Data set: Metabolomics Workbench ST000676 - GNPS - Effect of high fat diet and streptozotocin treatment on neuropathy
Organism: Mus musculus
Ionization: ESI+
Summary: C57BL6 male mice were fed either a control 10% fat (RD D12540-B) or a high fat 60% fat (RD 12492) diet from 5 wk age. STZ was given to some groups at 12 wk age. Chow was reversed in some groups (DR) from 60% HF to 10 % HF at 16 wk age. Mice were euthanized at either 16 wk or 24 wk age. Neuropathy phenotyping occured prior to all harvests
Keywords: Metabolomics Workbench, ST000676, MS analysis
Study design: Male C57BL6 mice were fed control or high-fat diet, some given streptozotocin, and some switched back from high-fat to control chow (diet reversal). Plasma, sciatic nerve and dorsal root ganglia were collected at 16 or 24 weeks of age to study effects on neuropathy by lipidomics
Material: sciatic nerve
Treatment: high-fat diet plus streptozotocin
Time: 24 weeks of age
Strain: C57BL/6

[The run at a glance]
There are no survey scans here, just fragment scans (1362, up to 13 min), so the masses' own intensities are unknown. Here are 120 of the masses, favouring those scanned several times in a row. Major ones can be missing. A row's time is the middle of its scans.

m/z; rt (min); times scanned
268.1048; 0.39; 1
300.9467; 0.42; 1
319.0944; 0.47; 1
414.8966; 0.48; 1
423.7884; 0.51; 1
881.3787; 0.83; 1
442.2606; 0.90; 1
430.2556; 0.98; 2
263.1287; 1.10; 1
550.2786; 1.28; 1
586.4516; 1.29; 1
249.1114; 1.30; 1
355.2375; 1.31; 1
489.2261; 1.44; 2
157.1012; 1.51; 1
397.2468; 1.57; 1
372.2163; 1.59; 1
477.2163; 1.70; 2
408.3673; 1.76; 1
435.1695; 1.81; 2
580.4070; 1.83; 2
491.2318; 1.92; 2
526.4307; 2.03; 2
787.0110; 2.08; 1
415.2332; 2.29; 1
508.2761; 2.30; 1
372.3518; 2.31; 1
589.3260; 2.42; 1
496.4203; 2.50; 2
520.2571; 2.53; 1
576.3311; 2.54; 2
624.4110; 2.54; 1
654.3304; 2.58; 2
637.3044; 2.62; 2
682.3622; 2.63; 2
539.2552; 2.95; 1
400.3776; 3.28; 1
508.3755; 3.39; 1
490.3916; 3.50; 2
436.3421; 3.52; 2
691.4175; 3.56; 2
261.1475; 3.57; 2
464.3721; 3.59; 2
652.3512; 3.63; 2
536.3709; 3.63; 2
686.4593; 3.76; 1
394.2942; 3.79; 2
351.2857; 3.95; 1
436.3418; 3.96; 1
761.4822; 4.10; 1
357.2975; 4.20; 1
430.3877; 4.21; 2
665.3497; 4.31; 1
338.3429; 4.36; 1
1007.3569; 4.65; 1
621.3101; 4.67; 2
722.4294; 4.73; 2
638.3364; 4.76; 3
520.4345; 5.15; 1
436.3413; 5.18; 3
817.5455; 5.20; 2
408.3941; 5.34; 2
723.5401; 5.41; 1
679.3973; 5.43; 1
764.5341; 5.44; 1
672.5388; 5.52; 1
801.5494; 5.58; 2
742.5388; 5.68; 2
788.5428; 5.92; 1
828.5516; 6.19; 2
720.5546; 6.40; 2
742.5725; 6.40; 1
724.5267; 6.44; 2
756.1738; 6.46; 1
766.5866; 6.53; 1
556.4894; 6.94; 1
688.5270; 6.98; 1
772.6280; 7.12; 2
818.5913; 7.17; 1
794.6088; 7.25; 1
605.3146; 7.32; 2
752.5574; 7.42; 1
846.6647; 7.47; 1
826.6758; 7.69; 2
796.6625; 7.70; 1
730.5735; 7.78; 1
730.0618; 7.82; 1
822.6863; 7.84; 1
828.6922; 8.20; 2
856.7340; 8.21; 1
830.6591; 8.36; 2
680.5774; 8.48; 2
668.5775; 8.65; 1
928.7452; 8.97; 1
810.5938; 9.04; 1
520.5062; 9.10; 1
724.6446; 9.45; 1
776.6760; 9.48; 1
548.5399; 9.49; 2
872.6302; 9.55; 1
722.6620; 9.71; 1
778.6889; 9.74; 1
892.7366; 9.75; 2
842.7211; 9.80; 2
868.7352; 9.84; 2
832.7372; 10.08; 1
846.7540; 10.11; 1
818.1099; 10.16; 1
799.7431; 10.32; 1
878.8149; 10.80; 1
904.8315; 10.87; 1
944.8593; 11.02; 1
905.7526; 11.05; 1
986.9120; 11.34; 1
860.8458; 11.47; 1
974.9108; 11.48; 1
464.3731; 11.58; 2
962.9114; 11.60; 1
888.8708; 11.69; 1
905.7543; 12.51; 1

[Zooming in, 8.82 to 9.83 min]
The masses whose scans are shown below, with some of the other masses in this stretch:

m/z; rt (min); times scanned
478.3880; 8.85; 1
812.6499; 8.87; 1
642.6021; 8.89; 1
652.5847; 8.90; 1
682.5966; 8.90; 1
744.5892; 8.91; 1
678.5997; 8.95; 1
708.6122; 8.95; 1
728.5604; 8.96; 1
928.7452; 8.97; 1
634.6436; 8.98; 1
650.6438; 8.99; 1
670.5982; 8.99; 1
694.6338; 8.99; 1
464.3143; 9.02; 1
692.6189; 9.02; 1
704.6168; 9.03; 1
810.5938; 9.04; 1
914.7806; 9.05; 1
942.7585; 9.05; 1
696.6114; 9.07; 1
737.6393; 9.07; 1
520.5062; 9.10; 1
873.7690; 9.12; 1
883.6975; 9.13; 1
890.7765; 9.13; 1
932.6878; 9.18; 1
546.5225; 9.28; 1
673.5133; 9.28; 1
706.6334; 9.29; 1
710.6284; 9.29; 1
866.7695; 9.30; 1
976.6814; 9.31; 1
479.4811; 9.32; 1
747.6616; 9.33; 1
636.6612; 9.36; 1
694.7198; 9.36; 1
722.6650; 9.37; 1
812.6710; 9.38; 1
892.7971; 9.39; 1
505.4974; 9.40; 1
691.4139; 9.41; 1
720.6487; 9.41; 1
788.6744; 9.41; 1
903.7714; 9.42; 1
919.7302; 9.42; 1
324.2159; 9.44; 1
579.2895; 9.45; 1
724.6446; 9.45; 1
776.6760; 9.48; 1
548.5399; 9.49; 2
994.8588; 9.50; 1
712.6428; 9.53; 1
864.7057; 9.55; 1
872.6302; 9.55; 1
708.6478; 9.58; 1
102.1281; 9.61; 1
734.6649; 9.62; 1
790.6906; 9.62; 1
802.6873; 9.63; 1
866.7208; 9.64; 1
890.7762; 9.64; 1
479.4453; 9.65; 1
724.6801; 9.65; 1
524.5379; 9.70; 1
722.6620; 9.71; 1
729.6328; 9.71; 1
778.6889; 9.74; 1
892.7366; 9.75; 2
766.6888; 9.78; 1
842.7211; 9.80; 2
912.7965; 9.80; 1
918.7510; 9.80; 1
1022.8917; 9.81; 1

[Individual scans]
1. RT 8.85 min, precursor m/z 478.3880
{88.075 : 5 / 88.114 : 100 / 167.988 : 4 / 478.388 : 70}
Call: Best ion formula, uncertain: C29H52NO4+. This scan alone may not settle the call.

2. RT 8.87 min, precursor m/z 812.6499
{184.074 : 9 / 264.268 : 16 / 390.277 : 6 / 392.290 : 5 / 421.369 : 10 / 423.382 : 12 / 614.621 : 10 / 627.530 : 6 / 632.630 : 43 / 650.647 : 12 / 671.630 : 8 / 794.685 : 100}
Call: Composition C47H91NO7P+; not identified further.

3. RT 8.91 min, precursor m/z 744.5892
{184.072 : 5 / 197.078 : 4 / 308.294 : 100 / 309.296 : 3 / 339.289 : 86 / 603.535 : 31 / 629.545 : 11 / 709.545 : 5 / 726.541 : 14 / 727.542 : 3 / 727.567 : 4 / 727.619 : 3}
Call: Best ion formula, uncertain: C42H83NO7P+. (p = 0.79).
Annotated peaks:
m/z 184.072 C5H15NO4P+
m/z 308.294 C20H38NO+
m/z 339.289 C21H39O3+
m/z 603.535 C39H71O4+
m/z 629.545 C41H73O4+

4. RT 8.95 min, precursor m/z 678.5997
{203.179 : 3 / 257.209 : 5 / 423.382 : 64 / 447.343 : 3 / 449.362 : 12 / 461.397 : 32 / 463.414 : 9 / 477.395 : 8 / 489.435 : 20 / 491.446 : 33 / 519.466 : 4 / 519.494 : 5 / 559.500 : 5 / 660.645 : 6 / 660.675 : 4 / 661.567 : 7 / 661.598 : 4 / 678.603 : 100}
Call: Tentative formulas, best first: C42H80NO5+, score 0.85. If C42H80NO5+: assigned product ions: 491.446 C32H59O3+, 477.395 C30H53O4+, 463.414 C30H55O3+, 461.397 C30H53O3+, 449.362 C28H49O4+, 423.382 C27H51O3+, 257.209 C15H29O3+, 203.179 C15H23+.

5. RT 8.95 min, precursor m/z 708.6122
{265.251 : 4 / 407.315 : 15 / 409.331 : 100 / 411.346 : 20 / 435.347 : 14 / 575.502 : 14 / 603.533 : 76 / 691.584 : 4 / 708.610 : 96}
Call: Likely formula C43H78O6 ([M+NH4]+, ion C43H82NO6+). (p = 0.98).
Annotated peaks:
m/z 407.315 C25H43O4+
m/z 409.331 C25H45O4+
m/z 411.346 C25H47O4+
m/z 435.347 C27H47O4+
m/z 575.502 C37H67O4+ loss of C6H15NO2
m/z 603.533 C39H71O4+ loss of C4H11NO2
m/z 691.584 C43H79O6+ loss of NH3
m/z 708.610 precursor

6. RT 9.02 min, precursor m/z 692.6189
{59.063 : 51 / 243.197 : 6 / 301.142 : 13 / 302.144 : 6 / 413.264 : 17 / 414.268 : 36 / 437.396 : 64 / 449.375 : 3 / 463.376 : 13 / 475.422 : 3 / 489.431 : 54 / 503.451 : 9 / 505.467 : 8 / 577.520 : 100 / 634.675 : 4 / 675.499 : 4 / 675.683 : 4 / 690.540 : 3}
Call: Best ion formula, uncertain: C43H82NO5+. (p = 0.56).
Annotated peaks:
m/z 437.396 C28H53O3+
m/z 463.376 C29H51O4+
m/z 489.431 C32H57O3+

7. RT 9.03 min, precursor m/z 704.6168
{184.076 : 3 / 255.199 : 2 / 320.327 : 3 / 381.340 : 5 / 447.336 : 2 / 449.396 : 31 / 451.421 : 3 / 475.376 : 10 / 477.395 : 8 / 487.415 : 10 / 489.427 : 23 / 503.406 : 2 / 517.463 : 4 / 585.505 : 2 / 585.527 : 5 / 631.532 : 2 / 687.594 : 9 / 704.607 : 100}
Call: Best ion formula, uncertain: C44H82NO5+.
Annotated peaks:
m/z 184.076 C12H10NO+
m/z 381.340 C27H43N+•
m/z 449.396 C29H53O3+
m/z 475.376 C30H51O4+
m/z 477.395 C30H53O4+
m/z 487.415 C32H55O3+
m/z 489.427 C32H57O3+
m/z 503.406 C32H55O4+
m/z 517.463 C34H61O3+ loss of C10H21NO2
m/z 585.527 C42H67N+•
m/z 687.594 C44H79O5+ loss of NH3

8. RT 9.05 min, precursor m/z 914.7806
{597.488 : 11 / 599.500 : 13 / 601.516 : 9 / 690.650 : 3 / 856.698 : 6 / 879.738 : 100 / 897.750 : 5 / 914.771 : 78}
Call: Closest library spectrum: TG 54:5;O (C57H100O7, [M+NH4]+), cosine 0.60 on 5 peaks; too weak to name it.

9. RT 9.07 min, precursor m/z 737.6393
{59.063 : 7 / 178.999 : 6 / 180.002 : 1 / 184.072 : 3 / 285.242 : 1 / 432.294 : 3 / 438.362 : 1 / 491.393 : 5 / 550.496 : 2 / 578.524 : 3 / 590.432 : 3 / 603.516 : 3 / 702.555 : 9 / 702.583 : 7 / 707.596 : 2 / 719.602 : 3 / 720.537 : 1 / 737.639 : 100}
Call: Composition C44H85N2O6+; not identified further. This ion alone may not settle the call.

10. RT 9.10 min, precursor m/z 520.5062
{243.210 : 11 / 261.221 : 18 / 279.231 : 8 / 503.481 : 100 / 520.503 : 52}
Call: Tentative formulas, best first: C34H66NO2+, score 0.85. If C34H66NO2+: fragment formulas: 503.481 C34H63O2+, 279.231 C18H31O2+, 261.221 C18H29O+, 243.210 C18H27+. Neutral losses: NH3 to 503.481.

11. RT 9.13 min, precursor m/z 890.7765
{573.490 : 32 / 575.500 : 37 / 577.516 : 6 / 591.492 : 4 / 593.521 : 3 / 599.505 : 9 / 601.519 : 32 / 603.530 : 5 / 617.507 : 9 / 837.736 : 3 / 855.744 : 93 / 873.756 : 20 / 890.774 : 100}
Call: Best ion formula, uncertain: C55H104NO7+.
Annotated peaks:
m/z 575.500 C37H67O4+
m/z 577.516 C37H69O4+
m/z 601.519 C39H69O4+
m/z 603.530 C39H71O4+
m/z 855.744 C55H99O6+ loss of H2O + NH3
m/z 873.756 C55H101O7+ loss of NH3
m/z 890.774 precursor

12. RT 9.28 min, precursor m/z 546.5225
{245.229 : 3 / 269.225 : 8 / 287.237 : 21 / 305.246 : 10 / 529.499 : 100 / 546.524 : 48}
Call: Composition C36H68NO2+; not identified further. (p = 0.99).
Annotated peaks:
m/z 269.225 C20H29+
m/z 287.237 C20H31O+
m/z 305.246 C20H33O2+
m/z 529.499 C36H65O2+ loss of NH3
m/z 546.524 precursor

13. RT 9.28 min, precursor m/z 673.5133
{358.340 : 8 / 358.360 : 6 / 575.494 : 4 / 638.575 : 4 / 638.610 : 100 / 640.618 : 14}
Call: Likely inorganic or metal-containing ion. (p = 0.80)

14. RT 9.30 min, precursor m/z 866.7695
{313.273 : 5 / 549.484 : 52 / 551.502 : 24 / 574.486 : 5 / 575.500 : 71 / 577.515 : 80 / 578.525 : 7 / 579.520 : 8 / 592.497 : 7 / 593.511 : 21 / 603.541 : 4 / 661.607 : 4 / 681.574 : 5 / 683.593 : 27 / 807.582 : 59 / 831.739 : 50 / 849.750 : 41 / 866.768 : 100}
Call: Best ion formula, uncertain: C53H102NO7+.

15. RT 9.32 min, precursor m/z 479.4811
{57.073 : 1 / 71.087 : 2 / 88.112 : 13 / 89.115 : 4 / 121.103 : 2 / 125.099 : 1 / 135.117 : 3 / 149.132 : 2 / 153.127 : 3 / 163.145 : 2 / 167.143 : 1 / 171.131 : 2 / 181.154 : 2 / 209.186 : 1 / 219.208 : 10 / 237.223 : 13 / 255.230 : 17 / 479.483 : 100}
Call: Low-mass fragments fit 149.132 C11H17+, 135.117 C10H15+, 88.112 C5H14N+.

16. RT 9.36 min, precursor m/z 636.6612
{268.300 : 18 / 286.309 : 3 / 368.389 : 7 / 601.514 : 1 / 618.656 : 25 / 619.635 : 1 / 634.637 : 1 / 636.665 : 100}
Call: [M+H]+ of C42H85NO2; a weak lead is N-[(2S,3R)-3-hydroxyoctadecan-2-yl]tetracosanamide, CCCCCCCCCCCCCCCCCCCCCCCC(=O)NC(C)C(O)CCCCCCCCCCCCCCC or something close to it. (p = 0.53).
Annotated peaks:
m/z 268.300 C18H38N+
m/z 286.309 C18H40NO+
m/z 368.389 C24H50NO+
m/z 618.656 C42H84NO+ loss of H2O
m/z 636.665 precursor

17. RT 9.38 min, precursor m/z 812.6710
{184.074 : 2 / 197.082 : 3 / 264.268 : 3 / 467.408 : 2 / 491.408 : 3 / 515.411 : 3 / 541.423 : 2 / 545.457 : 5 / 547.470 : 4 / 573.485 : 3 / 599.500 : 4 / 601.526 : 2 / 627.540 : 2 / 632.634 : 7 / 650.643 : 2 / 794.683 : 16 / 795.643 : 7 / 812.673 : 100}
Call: Best ion formula, uncertain: C51H90NO6+. (p = 0.86).
Annotated peaks:
m/z 264.268 C18H34N+
m/z 467.408 C29H55O4+
m/z 491.408 C31H55O4+
m/z 541.423 C35H57O4+
m/z 545.457 C35H61O4+
m/z 547.470 C35H63O4+
m/z 573.485 C37H65O4+
m/z 599.500 C39H67O4+
m/z 632.634 C42H82NO2+ loss of C9H8O4
m/z 650.643 C42H84NO3+ loss of C9H6O3
m/z 812.673 precursor

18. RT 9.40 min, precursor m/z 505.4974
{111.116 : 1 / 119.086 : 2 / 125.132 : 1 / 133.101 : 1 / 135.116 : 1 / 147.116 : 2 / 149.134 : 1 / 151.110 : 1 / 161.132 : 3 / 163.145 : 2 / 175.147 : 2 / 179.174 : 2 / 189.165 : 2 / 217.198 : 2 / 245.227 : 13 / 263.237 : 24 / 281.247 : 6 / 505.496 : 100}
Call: Likely formula C34H64O2 ([M+H]+, ion C34H65O2+). (p = 0.95).
Annotated peaks:
m/z 125.132 C9H17+
m/z 133.101 C10H13+
m/z 135.116 C10H15+
m/z 147.116 C11H15+
m/z 161.132 C12H17+
m/z 175.147 C13H19+
m/z 245.227 C18H29+
m/z 263.237 C18H31O+
m/z 281.247 C18H33O2+
m/z 505.496 precursor

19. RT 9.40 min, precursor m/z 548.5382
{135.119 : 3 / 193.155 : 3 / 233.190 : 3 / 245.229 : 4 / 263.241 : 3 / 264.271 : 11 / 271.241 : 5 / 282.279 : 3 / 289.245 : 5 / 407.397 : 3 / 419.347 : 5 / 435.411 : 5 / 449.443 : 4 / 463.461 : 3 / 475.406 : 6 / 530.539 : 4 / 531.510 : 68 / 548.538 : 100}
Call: Best ion formula, uncertain: C36H70NO2+. (p = 0.52).
Annotated peaks:
m/z 233.190 C16H25O+
m/z 271.241 C20H31+
m/z 282.279 C18H36NO+
m/z 531.510 C36H67O2+ loss of NH3
m/z 548.538 precursor

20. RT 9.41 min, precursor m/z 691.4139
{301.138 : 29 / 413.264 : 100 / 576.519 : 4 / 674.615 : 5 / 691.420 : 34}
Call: Best ion formula, uncertain: C40H60NaO8+. This scan alone may not settle the call. (p = 0.80).
Annotated peaks:
m/z 413.264 C24H38NaO4+
m/z 691.420 precursor

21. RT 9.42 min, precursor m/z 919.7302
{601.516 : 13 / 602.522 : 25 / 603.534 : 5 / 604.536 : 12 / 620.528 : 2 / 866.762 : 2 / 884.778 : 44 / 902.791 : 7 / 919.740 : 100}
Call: Composition C57H100NaO7+; not identified further. (p = 0.93) Likely class: Glycerolipids. This ion alone may not settle the call.

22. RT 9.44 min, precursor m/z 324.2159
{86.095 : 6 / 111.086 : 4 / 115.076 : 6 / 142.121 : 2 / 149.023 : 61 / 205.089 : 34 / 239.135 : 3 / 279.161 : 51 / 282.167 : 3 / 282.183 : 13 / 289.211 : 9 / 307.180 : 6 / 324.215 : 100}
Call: Composition C18H30NO4+; not identified further. This scan alone may not settle the call.

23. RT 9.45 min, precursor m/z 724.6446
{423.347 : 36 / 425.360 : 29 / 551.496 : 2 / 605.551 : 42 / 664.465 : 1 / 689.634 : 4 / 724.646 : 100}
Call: Likely formula C44H82O6 ([M+NH4]+, ion C44H86NO6+). (p = 0.96).
Annotated peaks:
m/z 423.347 C26H47O4+
m/z 425.360 C26H49O4+
m/z 605.551 C39H73O4+ loss of C5H13NO2
m/z 724.646 precursor

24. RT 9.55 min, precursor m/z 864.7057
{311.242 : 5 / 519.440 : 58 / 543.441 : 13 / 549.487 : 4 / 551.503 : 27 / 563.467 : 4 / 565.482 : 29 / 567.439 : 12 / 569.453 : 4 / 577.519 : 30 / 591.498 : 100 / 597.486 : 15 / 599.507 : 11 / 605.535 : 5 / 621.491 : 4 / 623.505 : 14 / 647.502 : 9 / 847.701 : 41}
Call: Composition C55H94NO6+; not identified further. (p = 0.99). Likely class: Glycerolipids.
Annotated peaks:
m/z 519.440 C33H59O4+
m/z 543.441 C35H59O4+
m/z 551.503 C35H67O4+
m/z 563.467 C35H63O5+
m/z 565.482 C35H65O5+
m/z 567.439 C37H59O4+
m/z 569.453 C37H61O4+
m/z 577.519 C37H69O4+
m/z 591.498 C37H67O5+
m/z 597.486 C39H65O4+
m/z 623.505 C41H67O4+
m/z 647.502 C43H67O4+
m/z 847.701 C55H93NO5+•

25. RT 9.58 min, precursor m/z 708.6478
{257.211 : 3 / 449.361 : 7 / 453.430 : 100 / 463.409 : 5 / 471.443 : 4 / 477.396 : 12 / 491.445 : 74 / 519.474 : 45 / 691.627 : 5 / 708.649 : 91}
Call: Best ion formula, uncertain: C44H86NO5+.
Annotated peaks:
m/z 453.430 C29H57O3+
m/z 491.445 C32H59O3+
m/z 519.474 C34H63O3+ loss of C10H23NO2
m/z 708.649 precursor

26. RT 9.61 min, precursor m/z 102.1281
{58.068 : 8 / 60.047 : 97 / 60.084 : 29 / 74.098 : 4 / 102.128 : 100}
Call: Best ion formula, uncertain: C6H16N+. Much of the strong signal is not assigned to this ion.

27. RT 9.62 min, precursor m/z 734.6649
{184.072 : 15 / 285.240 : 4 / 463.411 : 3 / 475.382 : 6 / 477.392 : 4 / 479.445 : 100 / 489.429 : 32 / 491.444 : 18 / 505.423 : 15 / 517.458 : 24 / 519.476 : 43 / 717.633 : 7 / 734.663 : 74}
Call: Best ion formula, uncertain: C46H88NO5+.
Annotated peaks:
m/z 477.392 C30H53O4+
m/z 479.445 C31H59O3+
m/z 489.429 C32H57O3+
m/z 491.444 C32H59O3+
m/z 505.423 C32H57O4+
m/z 517.458 C34H61O3+
m/z 519.476 C34H63O3+
m/z 734.663 precursor

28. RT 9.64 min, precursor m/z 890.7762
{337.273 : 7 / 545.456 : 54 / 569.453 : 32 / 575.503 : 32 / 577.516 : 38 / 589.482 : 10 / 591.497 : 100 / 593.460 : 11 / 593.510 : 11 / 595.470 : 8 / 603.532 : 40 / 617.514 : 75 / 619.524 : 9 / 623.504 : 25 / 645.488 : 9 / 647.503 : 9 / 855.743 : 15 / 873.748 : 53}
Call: Best ion formula, uncertain: C55H104NO7+.
Annotated peaks:
m/z 337.273 C21H37O3+
m/z 545.456 C35H61O4+
m/z 575.503 C37H67O4+
m/z 577.516 C37H69O4+
m/z 589.482 C37H65O5+
m/z 591.497 C37H67O5+
m/z 593.510 C37H69O5+
m/z 603.532 C39H71O4+
m/z 617.514 C39H69O5+
m/z 855.743 C55H99O6+ loss of H2O + NH3
m/z 873.748 C55H101O7+ loss of NH3

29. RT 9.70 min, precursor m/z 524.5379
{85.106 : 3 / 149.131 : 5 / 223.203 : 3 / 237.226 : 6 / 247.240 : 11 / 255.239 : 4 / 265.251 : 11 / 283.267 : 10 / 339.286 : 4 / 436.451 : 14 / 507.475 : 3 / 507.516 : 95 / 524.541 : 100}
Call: Best ion formula, uncertain: C34H70NO2+.

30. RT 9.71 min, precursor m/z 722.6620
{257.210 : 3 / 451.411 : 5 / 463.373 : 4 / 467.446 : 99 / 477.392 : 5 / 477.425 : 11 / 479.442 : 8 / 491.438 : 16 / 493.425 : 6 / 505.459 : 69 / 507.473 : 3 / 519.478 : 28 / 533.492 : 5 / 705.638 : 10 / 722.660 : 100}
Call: Best ion formula, uncertain: C45H88NO5+.
Annotated peaks:
m/z 451.411 C29H55O3+
m/z 467.446 C30H59O3+
m/z 493.425 C31H57O4+
m/z 505.459 C33H61O3+
m/z 519.478 C34H63O3+
m/z 533.492 C35H65O3+ loss of C10H23NO2
m/z 705.638 C45H85O5+ loss of NH3
m/z 722.660 precursor

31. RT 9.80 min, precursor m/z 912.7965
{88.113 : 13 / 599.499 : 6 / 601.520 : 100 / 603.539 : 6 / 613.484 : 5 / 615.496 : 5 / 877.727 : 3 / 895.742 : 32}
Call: Likely formula C58H102O6 ([M+NH4]+, ion C58H106NO6+). (p = 0.93).
Annotated peaks:
m/z 599.499 C39H67O4+
m/z 601.520 C39H69O4+
m/z 613.484 C39H65O5+
m/z 615.496 C39H67O5+

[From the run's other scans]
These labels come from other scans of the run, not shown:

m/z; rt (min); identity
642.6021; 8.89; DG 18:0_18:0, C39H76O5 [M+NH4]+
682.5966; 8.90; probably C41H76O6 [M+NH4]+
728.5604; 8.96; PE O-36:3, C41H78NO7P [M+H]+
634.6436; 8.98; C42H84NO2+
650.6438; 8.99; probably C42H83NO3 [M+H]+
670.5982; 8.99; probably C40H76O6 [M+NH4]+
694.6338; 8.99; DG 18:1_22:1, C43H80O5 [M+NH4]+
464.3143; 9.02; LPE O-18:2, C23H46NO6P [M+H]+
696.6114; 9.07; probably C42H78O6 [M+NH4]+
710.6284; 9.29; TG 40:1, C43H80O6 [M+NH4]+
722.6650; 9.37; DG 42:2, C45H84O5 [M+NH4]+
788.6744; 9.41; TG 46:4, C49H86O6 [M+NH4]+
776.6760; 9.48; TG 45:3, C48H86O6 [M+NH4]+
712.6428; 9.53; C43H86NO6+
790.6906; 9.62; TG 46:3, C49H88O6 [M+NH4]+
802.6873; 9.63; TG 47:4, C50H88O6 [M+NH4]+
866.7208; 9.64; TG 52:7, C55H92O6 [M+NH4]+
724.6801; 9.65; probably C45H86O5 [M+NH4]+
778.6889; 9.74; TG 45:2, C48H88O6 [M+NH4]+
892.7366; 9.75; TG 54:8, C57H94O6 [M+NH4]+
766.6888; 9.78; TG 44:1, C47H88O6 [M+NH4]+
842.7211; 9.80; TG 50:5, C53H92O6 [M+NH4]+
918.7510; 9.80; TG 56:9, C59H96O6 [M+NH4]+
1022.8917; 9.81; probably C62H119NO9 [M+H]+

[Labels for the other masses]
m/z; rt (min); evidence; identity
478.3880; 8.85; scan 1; tentatively C29H52NO4+
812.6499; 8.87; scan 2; probably C47H91NO7P+
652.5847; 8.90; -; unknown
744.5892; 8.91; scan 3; tentatively C42H83NO7P+
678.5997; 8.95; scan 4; unknown
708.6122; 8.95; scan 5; probably C43H78O6 [M+NH4]+
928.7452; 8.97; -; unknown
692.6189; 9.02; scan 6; tentatively C43H82NO5+
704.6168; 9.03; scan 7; tentatively C44H82NO5+
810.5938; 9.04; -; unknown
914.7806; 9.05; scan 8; unknown
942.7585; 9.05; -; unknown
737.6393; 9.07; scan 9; probably C44H85N2O6+
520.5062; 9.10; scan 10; unknown
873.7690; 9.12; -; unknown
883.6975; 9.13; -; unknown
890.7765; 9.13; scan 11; tentatively C55H104NO7+
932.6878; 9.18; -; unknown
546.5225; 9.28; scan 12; C36H68NO2+
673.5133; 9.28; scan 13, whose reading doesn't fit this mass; unknown
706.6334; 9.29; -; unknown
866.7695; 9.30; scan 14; perhaps an isotope peak of C53H102NO7+
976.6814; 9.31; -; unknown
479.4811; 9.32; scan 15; unknown
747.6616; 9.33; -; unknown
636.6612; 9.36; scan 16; tentatively N-[(2S,3R)-3-hydroxyoctadecan-2-yl]tetracosanamide or an isomer, C42H85NO2 [M+H]+
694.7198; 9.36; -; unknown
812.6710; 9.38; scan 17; tentatively C51H90NO6+
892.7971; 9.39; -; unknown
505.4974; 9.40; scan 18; probably C34H64O2 [M+H]+
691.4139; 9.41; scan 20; tentatively C40H60NaO8+
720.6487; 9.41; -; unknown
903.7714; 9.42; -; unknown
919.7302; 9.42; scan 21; probably C57H100NaO7+
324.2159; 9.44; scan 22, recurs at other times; probably C18H30NO4+ (perhaps background, or a peak's tail)
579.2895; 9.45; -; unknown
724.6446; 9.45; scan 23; probably C44H82O6 [M+NH4]+
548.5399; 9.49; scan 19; tentatively C36H70NO2+
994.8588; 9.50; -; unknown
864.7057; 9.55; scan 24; C55H94NO6+
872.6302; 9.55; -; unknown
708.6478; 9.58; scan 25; tentatively C44H86NO5+
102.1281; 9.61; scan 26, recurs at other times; tentatively C6H16N+ (the spectrum may be mixed) (perhaps background, or a peak's tail)
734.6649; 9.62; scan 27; tentatively C46H88NO5+
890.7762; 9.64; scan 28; tentatively C55H104NO7+
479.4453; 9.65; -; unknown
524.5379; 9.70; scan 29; tentatively C34H70NO2+
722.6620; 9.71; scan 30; tentatively C45H88NO5+
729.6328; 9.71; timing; probably [M+Na]+ of the molecule that gives 724.6801 (C45H86O5)
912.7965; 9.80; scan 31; probably C58H102O6 [M+NH4]+

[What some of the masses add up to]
- At 9.65 min, 2 masses probably come from one molecule, C45H86O5: 724.6801 [M+NH4]+ and 729.6328 [M+Na]+.